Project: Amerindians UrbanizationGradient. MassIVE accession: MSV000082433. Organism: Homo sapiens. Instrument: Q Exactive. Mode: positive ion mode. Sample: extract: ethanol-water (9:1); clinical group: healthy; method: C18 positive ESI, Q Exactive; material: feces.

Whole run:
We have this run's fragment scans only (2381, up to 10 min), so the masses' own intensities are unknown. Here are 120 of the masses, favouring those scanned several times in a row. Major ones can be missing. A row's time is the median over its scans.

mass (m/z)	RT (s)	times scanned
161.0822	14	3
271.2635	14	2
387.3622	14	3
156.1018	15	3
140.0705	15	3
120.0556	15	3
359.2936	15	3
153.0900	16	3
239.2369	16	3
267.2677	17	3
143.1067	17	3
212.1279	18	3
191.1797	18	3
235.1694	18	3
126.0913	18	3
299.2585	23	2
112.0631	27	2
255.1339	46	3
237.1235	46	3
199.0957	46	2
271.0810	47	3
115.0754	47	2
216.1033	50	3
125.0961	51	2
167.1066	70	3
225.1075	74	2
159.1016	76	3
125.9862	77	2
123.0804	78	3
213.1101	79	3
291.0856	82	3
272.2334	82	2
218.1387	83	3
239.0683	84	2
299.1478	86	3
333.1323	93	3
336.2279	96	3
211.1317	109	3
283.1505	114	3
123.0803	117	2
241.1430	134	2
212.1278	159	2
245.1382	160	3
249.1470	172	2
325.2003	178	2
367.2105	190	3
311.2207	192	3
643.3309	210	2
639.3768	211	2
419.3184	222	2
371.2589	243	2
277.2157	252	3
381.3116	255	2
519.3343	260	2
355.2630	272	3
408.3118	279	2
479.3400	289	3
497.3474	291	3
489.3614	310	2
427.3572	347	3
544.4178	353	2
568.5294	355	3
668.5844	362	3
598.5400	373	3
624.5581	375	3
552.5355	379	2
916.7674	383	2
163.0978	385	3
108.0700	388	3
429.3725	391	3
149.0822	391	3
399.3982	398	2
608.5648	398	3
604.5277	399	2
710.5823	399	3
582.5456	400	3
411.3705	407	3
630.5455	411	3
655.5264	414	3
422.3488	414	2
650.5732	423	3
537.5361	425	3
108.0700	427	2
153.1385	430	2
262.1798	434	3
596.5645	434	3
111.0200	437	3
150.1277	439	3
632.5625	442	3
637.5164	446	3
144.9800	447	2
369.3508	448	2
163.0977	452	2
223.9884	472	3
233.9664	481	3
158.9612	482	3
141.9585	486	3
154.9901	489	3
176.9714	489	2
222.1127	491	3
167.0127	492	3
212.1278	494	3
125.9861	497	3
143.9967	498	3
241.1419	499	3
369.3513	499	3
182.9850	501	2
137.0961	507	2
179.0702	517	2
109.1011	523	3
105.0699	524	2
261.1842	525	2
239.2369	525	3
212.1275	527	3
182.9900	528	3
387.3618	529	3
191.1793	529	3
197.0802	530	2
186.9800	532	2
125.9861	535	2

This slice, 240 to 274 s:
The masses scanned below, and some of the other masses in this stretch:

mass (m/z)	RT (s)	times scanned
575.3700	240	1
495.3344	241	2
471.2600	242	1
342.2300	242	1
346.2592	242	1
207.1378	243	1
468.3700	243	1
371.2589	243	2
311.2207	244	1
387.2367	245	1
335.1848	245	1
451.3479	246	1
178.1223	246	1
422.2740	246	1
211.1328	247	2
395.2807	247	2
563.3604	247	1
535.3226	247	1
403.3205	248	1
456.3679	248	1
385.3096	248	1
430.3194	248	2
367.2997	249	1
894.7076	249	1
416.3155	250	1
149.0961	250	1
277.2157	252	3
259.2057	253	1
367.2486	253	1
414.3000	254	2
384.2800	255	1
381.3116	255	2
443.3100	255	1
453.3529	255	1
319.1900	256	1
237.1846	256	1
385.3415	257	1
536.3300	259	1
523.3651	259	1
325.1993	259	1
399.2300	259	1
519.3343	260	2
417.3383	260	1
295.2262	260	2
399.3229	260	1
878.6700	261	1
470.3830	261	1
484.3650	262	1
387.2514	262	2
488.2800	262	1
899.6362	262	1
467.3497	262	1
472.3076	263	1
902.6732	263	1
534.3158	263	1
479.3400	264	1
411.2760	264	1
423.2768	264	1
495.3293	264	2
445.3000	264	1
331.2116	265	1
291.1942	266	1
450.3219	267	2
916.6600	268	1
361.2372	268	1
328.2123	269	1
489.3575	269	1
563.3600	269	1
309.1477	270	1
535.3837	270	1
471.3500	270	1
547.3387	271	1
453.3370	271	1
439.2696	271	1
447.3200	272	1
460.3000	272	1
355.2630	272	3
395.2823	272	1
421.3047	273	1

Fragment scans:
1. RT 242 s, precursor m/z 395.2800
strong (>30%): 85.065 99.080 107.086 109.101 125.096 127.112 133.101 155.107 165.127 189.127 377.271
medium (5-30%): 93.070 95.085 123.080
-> Composition C23H39O5+; not identified further. (p = 0.98).
Fragment ions: m/z 377.271 C23H37O4+; m/z 189.127 C13H17O+; m/z 165.127 C11H17O+; m/z 155.107 C9H15O2+; m/z 127.112 C8H15O+; m/z 125.096 C8H13O+; m/z 123.080 C8H11O+; m/z 109.101 C8H13+; m/z 107.086 C8H11+; m/z 99.080 C6H11O+; m/z 95.085 C7H11+; m/z 93.070 C7H9+; m/z 85.065 C5H9O+

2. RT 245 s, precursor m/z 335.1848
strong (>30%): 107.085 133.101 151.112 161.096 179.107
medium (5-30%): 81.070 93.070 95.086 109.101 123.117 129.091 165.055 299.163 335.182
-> Composition C19H27O5+; not identified further. (p = 0.99).
Fragment ions: m/z 335.182 C19H27O5+ precursor; m/z 299.163 C19H23O3+; m/z 179.107 C11H15O2+; m/z 165.055 C9H9O3+; m/z 161.096 C11H13O+; m/z 151.112 C10H15O+; m/z 129.091 C7H13O2+; m/z 123.117 C9H15+; m/z 109.101 C8H13+; m/z 107.085 C8H11+; m/z 95.086 C7H11+; m/z 93.070 C7H9+; m/z 81.070 C6H9+

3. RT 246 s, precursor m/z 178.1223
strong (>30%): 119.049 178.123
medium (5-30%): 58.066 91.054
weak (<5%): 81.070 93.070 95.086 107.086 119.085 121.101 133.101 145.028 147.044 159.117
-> Composition C11H16NO+; not identified further. (p = 1.00).
Fragment ions: m/z 178.123 C11H16NO+ precursor; m/z 119.085 C9H11+; m/z 119.049 C8H7O+; m/z 107.086 C8H11+; m/z 95.086 C7H11+; m/z 93.070 C7H9+; m/z 91.054 C7H7+; m/z 81.070 C6H9+; m/z 58.066 C3H8N+
Ranked candidates for C11H16NO [M]+: (2-formylphenyl)methyl-trimethylazanium, C[N+](C)(C)Cc1ccccc1C=O 16%; trimethyl(phenacyl)azanium, C[N+](C)(C)CC(=O)c1ccccc1 9%; (3-formylphenyl)methyl-trimethylazanium, C[N+](C)(C)Cc1cccc(C=O)c1 6%; other 69%

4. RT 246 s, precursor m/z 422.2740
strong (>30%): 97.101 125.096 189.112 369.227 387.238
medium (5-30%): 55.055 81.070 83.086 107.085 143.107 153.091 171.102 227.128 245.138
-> Likely formula C20H36O8 ([M+NH4]+, ion C20H40NO8+). (p = 0.98).
Fragment ions: m/z 387.238 C20H35O7+; m/z 369.227 C20H33O6+; m/z 245.138 C12H21O5+; m/z 227.128 C12H19O4+; m/z 189.112 C9H17O4+; m/z 171.102 C9H15O3+; m/z 153.091 C9H13O2+; m/z 143.107 C8H15O2+; m/z 125.096 C8H13O+; m/z 107.085 C8H11+; m/z 97.101 C7H13+; m/z 83.086 C6H11+; m/z 81.070 C6H9+; m/z 55.055 C4H7+

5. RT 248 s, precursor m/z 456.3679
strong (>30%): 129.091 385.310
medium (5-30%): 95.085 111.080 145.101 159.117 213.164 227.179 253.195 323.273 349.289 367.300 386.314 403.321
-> Tentatively CC(O)C(O)CCC(C)C1CCC2C3C(O)CC4CC(O)CCC4(C)C3CC(O)C12C or a related isomer (C26H46O5, [M+NH4]+). (p = 0.52).
Fragment ions: m/z 403.321 C26H43O3+; m/z 385.310 C26H41O2+; m/z 367.300 C26H39O+; m/z 323.273 C24H35+; m/z 227.179 C17H23+; m/z 213.164 C16H21+; m/z 159.117 C12H15+; m/z 145.101 C11H13+; m/z 129.091 C7H13O2+; m/z 111.080 C7H11O+; m/z 95.085 C7H11+
Ranked candidates for C26H46O5 [M+NH4]+: CC(O)C(O)CCC(C)C1CCC2C3C(O)CC4CC(O)CCC4(C)C3CC(O)C12C 22%; CC(CCC(O)CCO)C1CCC2C3C(O)CC4CC(O)CCC4(C)C3CC(O)C12C 13%; other 65%

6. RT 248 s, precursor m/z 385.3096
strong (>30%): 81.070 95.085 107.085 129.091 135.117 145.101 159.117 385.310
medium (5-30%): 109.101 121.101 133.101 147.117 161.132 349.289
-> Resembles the [M+H-H2O]+ spectrum of 24-oxocholesterol (LMST01010133) (CC(C)C(=O)CCC(C)C1CCC2C3CC=C4CC(O)CCC4(C)C3CCC12C, m/z 383.3308); the precursor differs by +O -CH2. That gives C26H41O2+. The formula is firmer than the structure.
Fragment ions: m/z 385.310 C26H41O2+ precursor; m/z 161.132 C12H17+; m/z 159.117 C12H15+; m/z 147.117 C11H15+; m/z 145.101 C11H13+; m/z 129.091 C7H13O2+; m/z 109.101 C8H13+; m/z 107.085 C8H11+; m/z 95.085 C7H11+; m/z 81.070 C6H9+

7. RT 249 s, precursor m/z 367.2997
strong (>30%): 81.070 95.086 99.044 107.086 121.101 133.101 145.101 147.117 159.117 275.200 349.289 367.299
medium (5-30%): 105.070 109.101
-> Composition C26H39O+; not identified further. (p = 0.97).
Fragment ions: m/z 367.299 C26H39O+ precursor; m/z 349.289 C26H37+; m/z 159.117 C12H15+; m/z 147.117 C11H15+; m/z 145.101 C11H13+; m/z 109.101 C8H13+; m/z 107.086 C8H11+; m/z 105.070 C8H9+; m/z 95.086 C7H11+; m/z 81.070 C6H9+

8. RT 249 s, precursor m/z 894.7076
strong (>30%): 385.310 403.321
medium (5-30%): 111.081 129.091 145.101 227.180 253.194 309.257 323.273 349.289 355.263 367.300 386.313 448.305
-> Elutes with scan 5, and together they fit one molecule, C26H46O5, as [M+NH4]+ there and [2M+NH4]+ here. That would make the ion C52H96NO10+.
Fragment ions: m/z 448.305 C26H42NO5+; m/z 403.321 C26H43O3+; m/z 385.310 C26H41O2+; m/z 367.300 C26H39O+; m/z 355.263 C24H35O2+; m/z 349.289 C26H37+; m/z 323.273 C24H35+; m/z 309.257 C23H33+; m/z 253.194 C19H25+; m/z 227.180 C17H23+; m/z 145.101 C11H13+; m/z 129.091 C7H13O2+; m/z 111.081 C7H11O+

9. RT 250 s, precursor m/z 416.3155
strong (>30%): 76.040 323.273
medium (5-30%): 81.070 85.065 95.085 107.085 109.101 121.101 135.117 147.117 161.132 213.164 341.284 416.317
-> Composition C26H42NO3+; not identified further. (p = 1.00). Class: Steroids and steroid derivatives.
Fragment ions: m/z 416.317 C26H42NO3+ precursor; m/z 341.284 C24H37O+; m/z 323.273 C24H35+; m/z 213.164 C16H21+; m/z 161.132 C12H17+; m/z 147.117 C11H15+; m/z 109.101 C8H13+; m/z 107.085 C8H11+; m/z 95.085 C7H11+; m/z 85.065 C5H9O+; m/z 81.070 C6H9+; m/z 76.040 C2H6NO2+

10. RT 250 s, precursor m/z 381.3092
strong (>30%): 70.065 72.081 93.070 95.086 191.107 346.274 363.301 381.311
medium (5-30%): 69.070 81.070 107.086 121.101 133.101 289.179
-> Ion formula probably C22H41N2O3+. (p = 0.69).
Fragment ions: m/z 381.311 C22H41N2O3+ precursor; m/z 363.301 C22H39N2O2+; m/z 346.274 C22H36NO2+; m/z 191.107 C12H15O2+; m/z 107.086 C8H11+; m/z 95.086 C7H11+; m/z 93.070 C7H9+; m/z 81.070 C6H9+; m/z 72.081 C4H10N+; m/z 70.065 C4H8N+; m/z 69.070 C5H9+

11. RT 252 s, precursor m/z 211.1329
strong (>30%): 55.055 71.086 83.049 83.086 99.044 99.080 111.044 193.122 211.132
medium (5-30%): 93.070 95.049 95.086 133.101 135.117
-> Composition C12H19O3+; not identified further. (p = 1.00).
Fragment ions: m/z 211.132 C12H19O3+ precursor; m/z 193.122 C12H17O2+; m/z 111.044 C6H7O2+; m/z 99.080 C6H11O+; m/z 99.044 C5H7O2+; m/z 95.086 C7H11+; m/z 95.049 C6H7O+; m/z 93.070 C7H9+; m/z 83.086 C6H11+; m/z 83.049 C5H7O+; m/z 71.086 C5H11+; m/z 55.055 C4H7+

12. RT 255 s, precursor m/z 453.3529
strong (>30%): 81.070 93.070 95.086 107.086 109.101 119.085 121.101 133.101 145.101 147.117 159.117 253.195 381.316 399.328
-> By mass alone: 159.117 C12H15+, 147.117 C11H15+, 145.101 C11H13+, 119.085 C9H11+, 109.101 C8H13+, 107.086 C8H11+, 95.086 C7H11+, 93.070 C7H9+, 81.070 C6H9+.

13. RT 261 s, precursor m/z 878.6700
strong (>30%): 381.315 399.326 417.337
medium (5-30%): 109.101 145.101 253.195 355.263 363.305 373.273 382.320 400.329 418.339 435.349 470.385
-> By mass alone: 145.101 C11H13+, 109.101 C8H13+.

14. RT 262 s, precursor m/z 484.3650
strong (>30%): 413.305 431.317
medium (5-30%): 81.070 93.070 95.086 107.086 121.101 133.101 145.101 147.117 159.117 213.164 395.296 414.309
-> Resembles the [M+NH4]+ spectrum of trihydroxycholestanoic acid (CC(CCCC(C)C1CCC2C3C(O)CC4CC(O)CCC4(C)C3CC(O)C12C)C(=O)O, m/z 468.3684); the precursor differs by +O. So [M+NH4]+ of C27H46O6. Likely change: an extra oxygen (hydroxylated or oxidized form). The scaffold is a hypothesis.
Fragment ions: m/z 431.317 C27H43O4+; m/z 413.305 C27H41O3+; m/z 395.296 C27H39O2+; m/z 213.164 C16H21+; m/z 159.117 C12H15+; m/z 147.117 C11H15+; m/z 145.101 C11H13+; m/z 107.086 C8H11+; m/z 95.086 C7H11+; m/z 93.070 C7H9+; m/z 81.070 C6H9+

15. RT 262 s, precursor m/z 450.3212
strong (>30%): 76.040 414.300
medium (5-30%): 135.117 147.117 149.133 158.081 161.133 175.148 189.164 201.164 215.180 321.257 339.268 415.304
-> Glycoursodeoxycholic acid, C26H43NO5, [M+H]+, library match (level 2). SMILES CC(CCC(=O)NCC(=O)O)C1CCC2C3C(O)CC4CC(O)CCC4(C)C3CCC12C Ambiguous: glycodeoxycholic acid (CC(CCC(=O)NCC(=O)O)C1CCC2C3CCC4CC(O)CCC4(C)C3CC(O)C12C) fits too.
Fragment ions: m/z 414.300 C26H40NO3+; m/z 339.268 C24H35O+; m/z 321.257 C24H33+; m/z 215.180 C16H23+; m/z 201.164 C15H21+; m/z 189.164 C14H21+; m/z 175.148 C13H19+; m/z 161.133 C12H17+; m/z 158.081 C7H12NO3+; m/z 149.133 C11H17+; m/z 147.117 C11H15+; m/z 76.040 C2H6NO2+

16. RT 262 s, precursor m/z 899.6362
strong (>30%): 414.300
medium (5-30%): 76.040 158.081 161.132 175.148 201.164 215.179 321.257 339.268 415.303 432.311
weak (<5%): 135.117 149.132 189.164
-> Composition C52H87N2O10+; not identified further. (p = 1.00). Class: Steroids and steroid derivatives.
Fragment ions: m/z 432.311 C26H42NO4+; m/z 414.300 C26H40NO3+; m/z 339.268 C24H35O+; m/z 321.257 C24H33+; m/z 215.179 C16H23+; m/z 201.164 C15H21+; m/z 189.164 C14H21+; m/z 175.148 C13H19+; m/z 161.132 C12H17+; m/z 158.081 C7H12NO3+; m/z 149.132 C11H17+; m/z 76.040 C2H6NO2+

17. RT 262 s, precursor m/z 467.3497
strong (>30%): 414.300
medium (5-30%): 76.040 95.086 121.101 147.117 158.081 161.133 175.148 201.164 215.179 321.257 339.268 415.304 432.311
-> Tentative: Glycoursodeoxycholic acid (C26H43NO5, [M+NH4]+), CC(CCC(=O)NCC(=O)O)C1CCC2C3C(O)CC4CC(O)CCC4(C)C3CCC12C, or a close isomer.
Fragment ions: m/z 432.311 C26H42NO4+; m/z 414.300 C26H40NO3+; m/z 339.268 C24H35O+; m/z 321.257 C24H33+; m/z 215.179 C16H23+; m/z 201.164 C15H21+; m/z 175.148 C13H19+; m/z 161.133 C12H17+; m/z 158.081 C7H12NO3+; m/z 147.117 C11H15+; m/z 76.040 C2H6NO2+

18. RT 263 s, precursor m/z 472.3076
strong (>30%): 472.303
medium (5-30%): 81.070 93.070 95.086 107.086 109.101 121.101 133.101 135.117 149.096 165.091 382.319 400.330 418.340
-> Appears at about the same time as scan 17, and the two masses fit one molecule, C26H43NO5, as [M+NH4]+ there and [M+Na]+ here. Without that clue: By mass alone: 109.101 C8H13+, 107.086 C8H11+, 95.086 C7H11+, 93.070 C7H9+, 81.070 C6H9+.

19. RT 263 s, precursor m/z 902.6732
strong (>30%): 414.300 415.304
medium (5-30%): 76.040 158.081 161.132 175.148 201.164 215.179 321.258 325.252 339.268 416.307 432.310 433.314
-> By mass alone: 161.132 C12H17+, 76.040 C2H6NO2+.

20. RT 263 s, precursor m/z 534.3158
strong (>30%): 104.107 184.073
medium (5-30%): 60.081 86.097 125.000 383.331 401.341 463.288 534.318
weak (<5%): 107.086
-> Likely the lipid PC 18:2 (C26H48NO8P, [M+H]+). (p = 0.86).
Fragment ions: m/z 534.318 C26H49NO8P+ precursor; m/z 184.073 C5H15NO4P+; m/z 125.000 C2H6O4P+; m/z 104.107 C5H14NO+; m/z 86.097 C5H12N+; m/z 60.081 C3H10N+

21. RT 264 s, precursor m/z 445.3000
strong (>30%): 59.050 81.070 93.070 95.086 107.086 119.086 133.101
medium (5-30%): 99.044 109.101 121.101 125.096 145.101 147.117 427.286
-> By mass alone: 147.117 C11H15+, 145.101 C11H13+, 119.086 C9H11+, 109.101 C8H13+, 107.086 C8H11+, 95.086 C7H11+, 93.070 C7H9+, 81.070 C6H9+, 59.050 C3H7O+. Candidate ion formulas, none certain: C24H45O5S+, score 0.13.

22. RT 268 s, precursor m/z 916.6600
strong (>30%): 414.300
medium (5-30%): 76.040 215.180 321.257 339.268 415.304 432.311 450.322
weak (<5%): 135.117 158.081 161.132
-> Comes out with scan 15, and the two masses fit one molecule, C26H43NO5, as [M+H]+ there and [2M+NH4]+ here. Glycoursodeoxycholic acid, CC(CCC(=O)NCC(=O)O)C1CCC2C3C(O)CC4CC(O)CCC4(C)C3CCC12C or a close isomer (C26H43NO5, [2M+NH4]+). (p = 0.93). Class: Steroids and steroid derivatives. Another ion of the same compound would help confirm this.
Fragment ions: m/z 450.322 C26H44NO5+; m/z 432.311 C26H42NO4+; m/z 414.300 C26H40NO3+; m/z 339.268 C24H35O+; m/z 321.257 C24H33+; m/z 215.180 C16H23+; m/z 158.081 C7H12NO3+; m/z 76.040 C2H6NO2+

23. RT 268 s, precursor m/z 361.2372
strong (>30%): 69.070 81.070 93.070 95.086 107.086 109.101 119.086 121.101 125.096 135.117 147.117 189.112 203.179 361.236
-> Likely formula C22H32O4 ([M+H]+, ion C22H33O4+). (p = 0.70).
Fragment ions: m/z 361.236 C22H33O4+ precursor; m/z 203.179 C15H23+; m/z 189.112 C9H17O4+; m/z 147.117 C11H15+; m/z 125.096 C8H13O+; m/z 119.086 C9H11+; m/z 109.101 C8H13+; m/z 107.086 C8H11+; m/z 95.086 C7H11+; m/z 93.070 C7H9+; m/z 81.070 C6H9+; m/z 69.070 C5H9+

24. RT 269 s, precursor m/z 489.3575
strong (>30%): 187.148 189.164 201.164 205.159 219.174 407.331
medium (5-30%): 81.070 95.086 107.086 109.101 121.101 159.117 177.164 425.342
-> euscaphic acid, CC1CCC2(C(=O)O)CCC3(C)C(=CCC4C5(C)CC(O)C(O)C(C)(C)C5CCC43C)C2C1(C)O or a close isomer (C30H48O5, [M+H]+). (p = 0.91). Class: Prenol lipids.
Fragment ions: m/z 425.342 C29H45O2+; m/z 407.331 C29H43O+; m/z 219.174 C15H23O+; m/z 205.159 C14H21O+; m/z 201.164 C15H21+; m/z 189.164 C14H21+; m/z 187.148 C14H19+; m/z 177.164 C13H21+; m/z 159.117 C12H15+; m/z 109.101 C8H13+; m/z 107.086 C8H11+; m/z 95.086 C7H11+; m/z 81.070 C6H9+
Ranked candidates for C30H48O5 [M+H]+: euscaphic acid, CC1CCC2(C(=O)O)CCC3(C)C(=CCC4C5(C)CC(O)C(O)C(C)(C)C5CCC43C)C2C1(C)O 48%; arjunic acid, CC1(C)CCC2(C(=O)O)CCC3(C)C(=CCC4C5(C)CC(O)C(O)C(C)(C)C5CCC43C)C2C1O 7%; CC(C(=O)O)C1(O)CCC2C3=CCC4C5(C)CC(O)C(O)C(C)(C)C5CCC4(C)C3(C)CCC21C 4%; CC1(C)CCC2(C(=O)O)CCC3(C)C(=CCC4C5(C)CC(O)C(O)C(C)(C)C5CCC43C)C2(O)C1 4%; other 37%

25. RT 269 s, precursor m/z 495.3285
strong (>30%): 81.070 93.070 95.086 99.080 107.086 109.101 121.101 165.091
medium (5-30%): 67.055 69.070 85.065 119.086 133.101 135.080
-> Level 3: related to the [M+H]+ ion of carbenoxolone, CC1(C(=O)O)CCC2(C)CCC3(C)C(=CC(=O)C4C5(C)CCC(OC(=O)CCC(=O)O)C(C)(C)C5CCC43C)C2C1, with -C6H4 (-76.0313 Da). That gives C28H46O7 ([M+H]+). The scaffold is a hypothesis.
Fragment ions: m/z 135.080 C9H11O+; m/z 119.086 C9H11+; m/z 109.101 C8H13+; m/z 107.086 C8H11+; m/z 99.080 C6H11O+; m/z 95.086 C7H11+; m/z 93.070 C7H9+; m/z 85.065 C5H9O+; m/z 81.070 C6H9+; m/z 69.070 C5H9+; m/z 67.055 C5H7+

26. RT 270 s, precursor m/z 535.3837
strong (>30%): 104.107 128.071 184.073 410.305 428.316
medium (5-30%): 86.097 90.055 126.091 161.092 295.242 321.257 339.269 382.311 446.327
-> By mass alone: 161.092 C6H13N2O3+, 104.107 C5H14NO+, 90.055 C3H8NO2+, 86.097 C5H12N+.

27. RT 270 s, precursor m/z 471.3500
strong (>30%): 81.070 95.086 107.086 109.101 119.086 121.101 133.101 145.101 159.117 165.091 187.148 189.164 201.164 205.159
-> Composition C30H47O4+; not identified further. (p = 1.00). Class: Prenol lipids.
Fragment ions: m/z 205.159 C14H21O+; m/z 201.164 C15H21+; m/z 189.164 C14H21+; m/z 187.148 C14H19+; m/z 165.091 C10H13O2+; m/z 159.117 C12H15+; m/z 145.101 C11H13+; m/z 119.086 C9H11+; m/z 109.101 C8H13+; m/z 107.086 C8H11+; m/z 95.086 C7H11+; m/z 81.070 C6H9+

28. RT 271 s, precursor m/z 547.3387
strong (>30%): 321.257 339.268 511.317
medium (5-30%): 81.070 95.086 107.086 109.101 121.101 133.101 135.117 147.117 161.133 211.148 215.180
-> Mass differences fit 2 H2O to 511.317. By mass alone: 161.133 C12H17+, 147.117 C11H15+, 109.101 C8H13+, 107.086 C8H11+, 95.086 C7H11+, 81.070 C6H9+. Candidate ion formulas, none certain: C30H47N2O7+, score 0.09.

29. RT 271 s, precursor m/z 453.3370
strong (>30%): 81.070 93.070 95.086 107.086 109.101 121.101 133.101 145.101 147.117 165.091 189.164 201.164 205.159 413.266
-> Elutes with scan 24, and the two masses fit one molecule, C30H48O5, as [M+H]+ there and [M+H-2H2O]+ here. So this ion is probably C30H45O3+.
Fragment ions: m/z 205.159 C14H21O+; m/z 201.164 C15H21+; m/z 189.164 C14H21+; m/z 165.091 C10H13O2+; m/z 147.117 C11H15+; m/z 145.101 C11H13+; m/z 109.101 C8H13+; m/z 107.086 C8H11+; m/z 95.086 C7H11+; m/z 93.070 C7H9+; m/z 81.070 C6H9+

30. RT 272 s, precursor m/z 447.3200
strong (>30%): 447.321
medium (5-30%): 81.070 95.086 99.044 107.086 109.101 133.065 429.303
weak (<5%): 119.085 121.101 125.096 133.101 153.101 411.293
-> By mass alone: 119.085 C9H11+, 109.101 C8H13+, 107.086 C8H11+, 95.086 C7H11+, 81.070 C6H9+.

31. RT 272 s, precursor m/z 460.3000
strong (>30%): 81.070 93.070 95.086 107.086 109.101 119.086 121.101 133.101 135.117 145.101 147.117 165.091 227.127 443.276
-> Candidate ion formulas, none certain: C22H42N3O7+, score 0.64. If C22H42N3O7+: fragment formulas: 443.276 C22H39N2O7+, 227.127 C12H19O4+, 165.091 C10H13O2+, 147.117 C11H15+, 145.101 C11H13+, 119.086 C9H11+, 109.101 C8H13+, 107.086 C8H11+, 95.086 C7H11+, 93.070 C7H9+, 81.070 C6H9+.

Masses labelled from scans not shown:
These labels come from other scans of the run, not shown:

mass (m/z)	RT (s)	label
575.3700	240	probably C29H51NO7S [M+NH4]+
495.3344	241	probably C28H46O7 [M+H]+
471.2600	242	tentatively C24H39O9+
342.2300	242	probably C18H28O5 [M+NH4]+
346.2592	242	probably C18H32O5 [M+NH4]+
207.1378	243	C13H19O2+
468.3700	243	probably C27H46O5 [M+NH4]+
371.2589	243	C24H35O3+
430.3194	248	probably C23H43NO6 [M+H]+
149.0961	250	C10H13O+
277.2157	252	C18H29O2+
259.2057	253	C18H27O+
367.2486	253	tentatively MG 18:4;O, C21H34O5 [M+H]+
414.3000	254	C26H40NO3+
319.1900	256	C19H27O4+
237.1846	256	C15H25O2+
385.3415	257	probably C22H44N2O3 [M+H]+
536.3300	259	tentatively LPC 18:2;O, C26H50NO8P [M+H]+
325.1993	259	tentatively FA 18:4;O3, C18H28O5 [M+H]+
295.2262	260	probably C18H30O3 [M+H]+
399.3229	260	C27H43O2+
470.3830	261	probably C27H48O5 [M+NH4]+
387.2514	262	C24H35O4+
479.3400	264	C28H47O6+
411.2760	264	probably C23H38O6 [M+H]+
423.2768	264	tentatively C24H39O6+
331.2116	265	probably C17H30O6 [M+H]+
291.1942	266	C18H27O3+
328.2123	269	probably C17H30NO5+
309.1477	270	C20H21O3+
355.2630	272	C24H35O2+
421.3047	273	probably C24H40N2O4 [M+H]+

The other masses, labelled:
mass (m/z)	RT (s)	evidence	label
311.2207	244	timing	probably [M+H-H2O]+ of the molecule that gives 346.2592 (C18H32O5)
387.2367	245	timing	probably [M+H-H2O]+ of the molecule that gives 422.2740 (C20H36O8)
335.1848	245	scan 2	C19H27O5+
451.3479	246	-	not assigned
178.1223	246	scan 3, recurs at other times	C11H16NO+ (perhaps background, or a peak's tail)
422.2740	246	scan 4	probably C20H36O8 [M+NH4]+
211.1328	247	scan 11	C12H19O3+
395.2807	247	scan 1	C23H39O5+
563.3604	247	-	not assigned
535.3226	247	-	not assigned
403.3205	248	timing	probably [M+H-2H2O]+ of the molecule that gives 456.3679 (C26H46O5)
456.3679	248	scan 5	tentatively CC(O)C(O)CCC(C)C1CCC2C3C(O)CC4CC(O)CCC4(C)C3CC(O)C12C or an isomer, C26H46O5 [M+NH4]+
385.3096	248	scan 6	C26H41O2+
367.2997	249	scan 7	C26H39O+
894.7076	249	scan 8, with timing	probably [2M+NH4]+ of the molecule that gives 456.3679 (C26H46O5)
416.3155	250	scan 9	C26H42NO3+
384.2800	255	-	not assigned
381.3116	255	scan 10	tentatively C22H41N2O3+
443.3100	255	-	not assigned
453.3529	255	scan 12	not assigned
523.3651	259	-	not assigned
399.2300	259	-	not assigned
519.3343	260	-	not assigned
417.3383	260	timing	probably [M+H-2H2O]+ of the molecule that gives 470.3830 (C27H48O5)
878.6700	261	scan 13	not assigned
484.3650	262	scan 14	probably C27H46O6 [M+NH4]+
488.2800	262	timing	probably [M+K]+ of the molecule that gives 467.3497 (tentatively Glycoursodeoxycholic acid or an isomer)
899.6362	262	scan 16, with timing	probably [2M+H]+ of the molecule that gives 467.3497 (tentatively Glycoursodeoxycholic acid or an isomer)
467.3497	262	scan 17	tentatively Glycoursodeoxycholic acid or an isomer, C26H43NO5 [M+NH4]+
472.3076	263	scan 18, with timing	probably [M+Na]+ of the molecule that gives 467.3497 (tentatively Glycoursodeoxycholic acid or an isomer)
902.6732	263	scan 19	not assigned
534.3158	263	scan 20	likely PC 18:2, C26H48NO8P [M+H]+
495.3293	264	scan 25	probably C28H46O7 [M+H]+
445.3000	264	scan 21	not assigned
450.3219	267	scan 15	putatively Glycoursodeoxycholic acid or an isomer, C26H43NO5 [M+H]+
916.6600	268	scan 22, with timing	probably [2M+NH4]+ of the molecule that gives 450.3219 (putatively Glycoursodeoxycholic acid or an isomer)
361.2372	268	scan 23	probably C22H32O4 [M+H]+
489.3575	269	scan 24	euscaphic acid or an isomer, C30H48O5 [M+H]+
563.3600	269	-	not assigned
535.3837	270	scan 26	not assigned
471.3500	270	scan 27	C30H47O4+
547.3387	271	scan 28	not assigned
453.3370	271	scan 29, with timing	probably [M+H-2H2O]+ of the molecule that gives 489.3575 (euscaphic acid or an isomer)
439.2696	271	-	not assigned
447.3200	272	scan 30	not assigned
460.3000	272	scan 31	not assigned
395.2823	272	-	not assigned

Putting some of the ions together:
- At 242 s, 2 masses probably come from one molecule, C18H32O5: 346.2592 [M+NH4]+ and 311.2207 [M+H-H2O]+.
- At 246 s, 2 masses probably come from one molecule, C20H36O8: 422.2740 [M+NH4]+ and 387.2367 [M+H-H2O]+.
- At 248 s, 3 masses probably come from one molecule, tentatively CC(O)C(O)CCC(C)C1CCC2C3C(O)CC4CC(O)CCC4(C)C3CC(O)C12C or an isomer (C26H46O5): 456.3679 [M+NH4]+, 403.3205 [M+H-2H2O]+ and 894.7076 [2M+NH4]+.
- At 261 s, 2 masses probably come from one molecule, C27H48O5: 470.3830 [M+NH4]+ and 417.3383 [M+H-2H2O]+.
- At 262 s, 4 masses probably come from one molecule, tentatively Glycoursodeoxycholic acid or an isomer (C26H43NO5): 467.3497 [M+NH4]+, 472.3076 [M+Na]+, 488.2800 [M+K]+ and 899.6362 [2M+H]+.
- At 267 s, 2 masses probably come from one molecule, putatively Glycoursodeoxycholic acid or an isomer (C26H43NO5): 450.3219 [M+H]+ and 916.6600 [2M+NH4]+.
- At 269 s, 2 masses probably come from one molecule, euscaphic acid or an isomer (C30H48O5): 489.3575 [M+H]+ and 453.3370 [M+H-2H2O]+.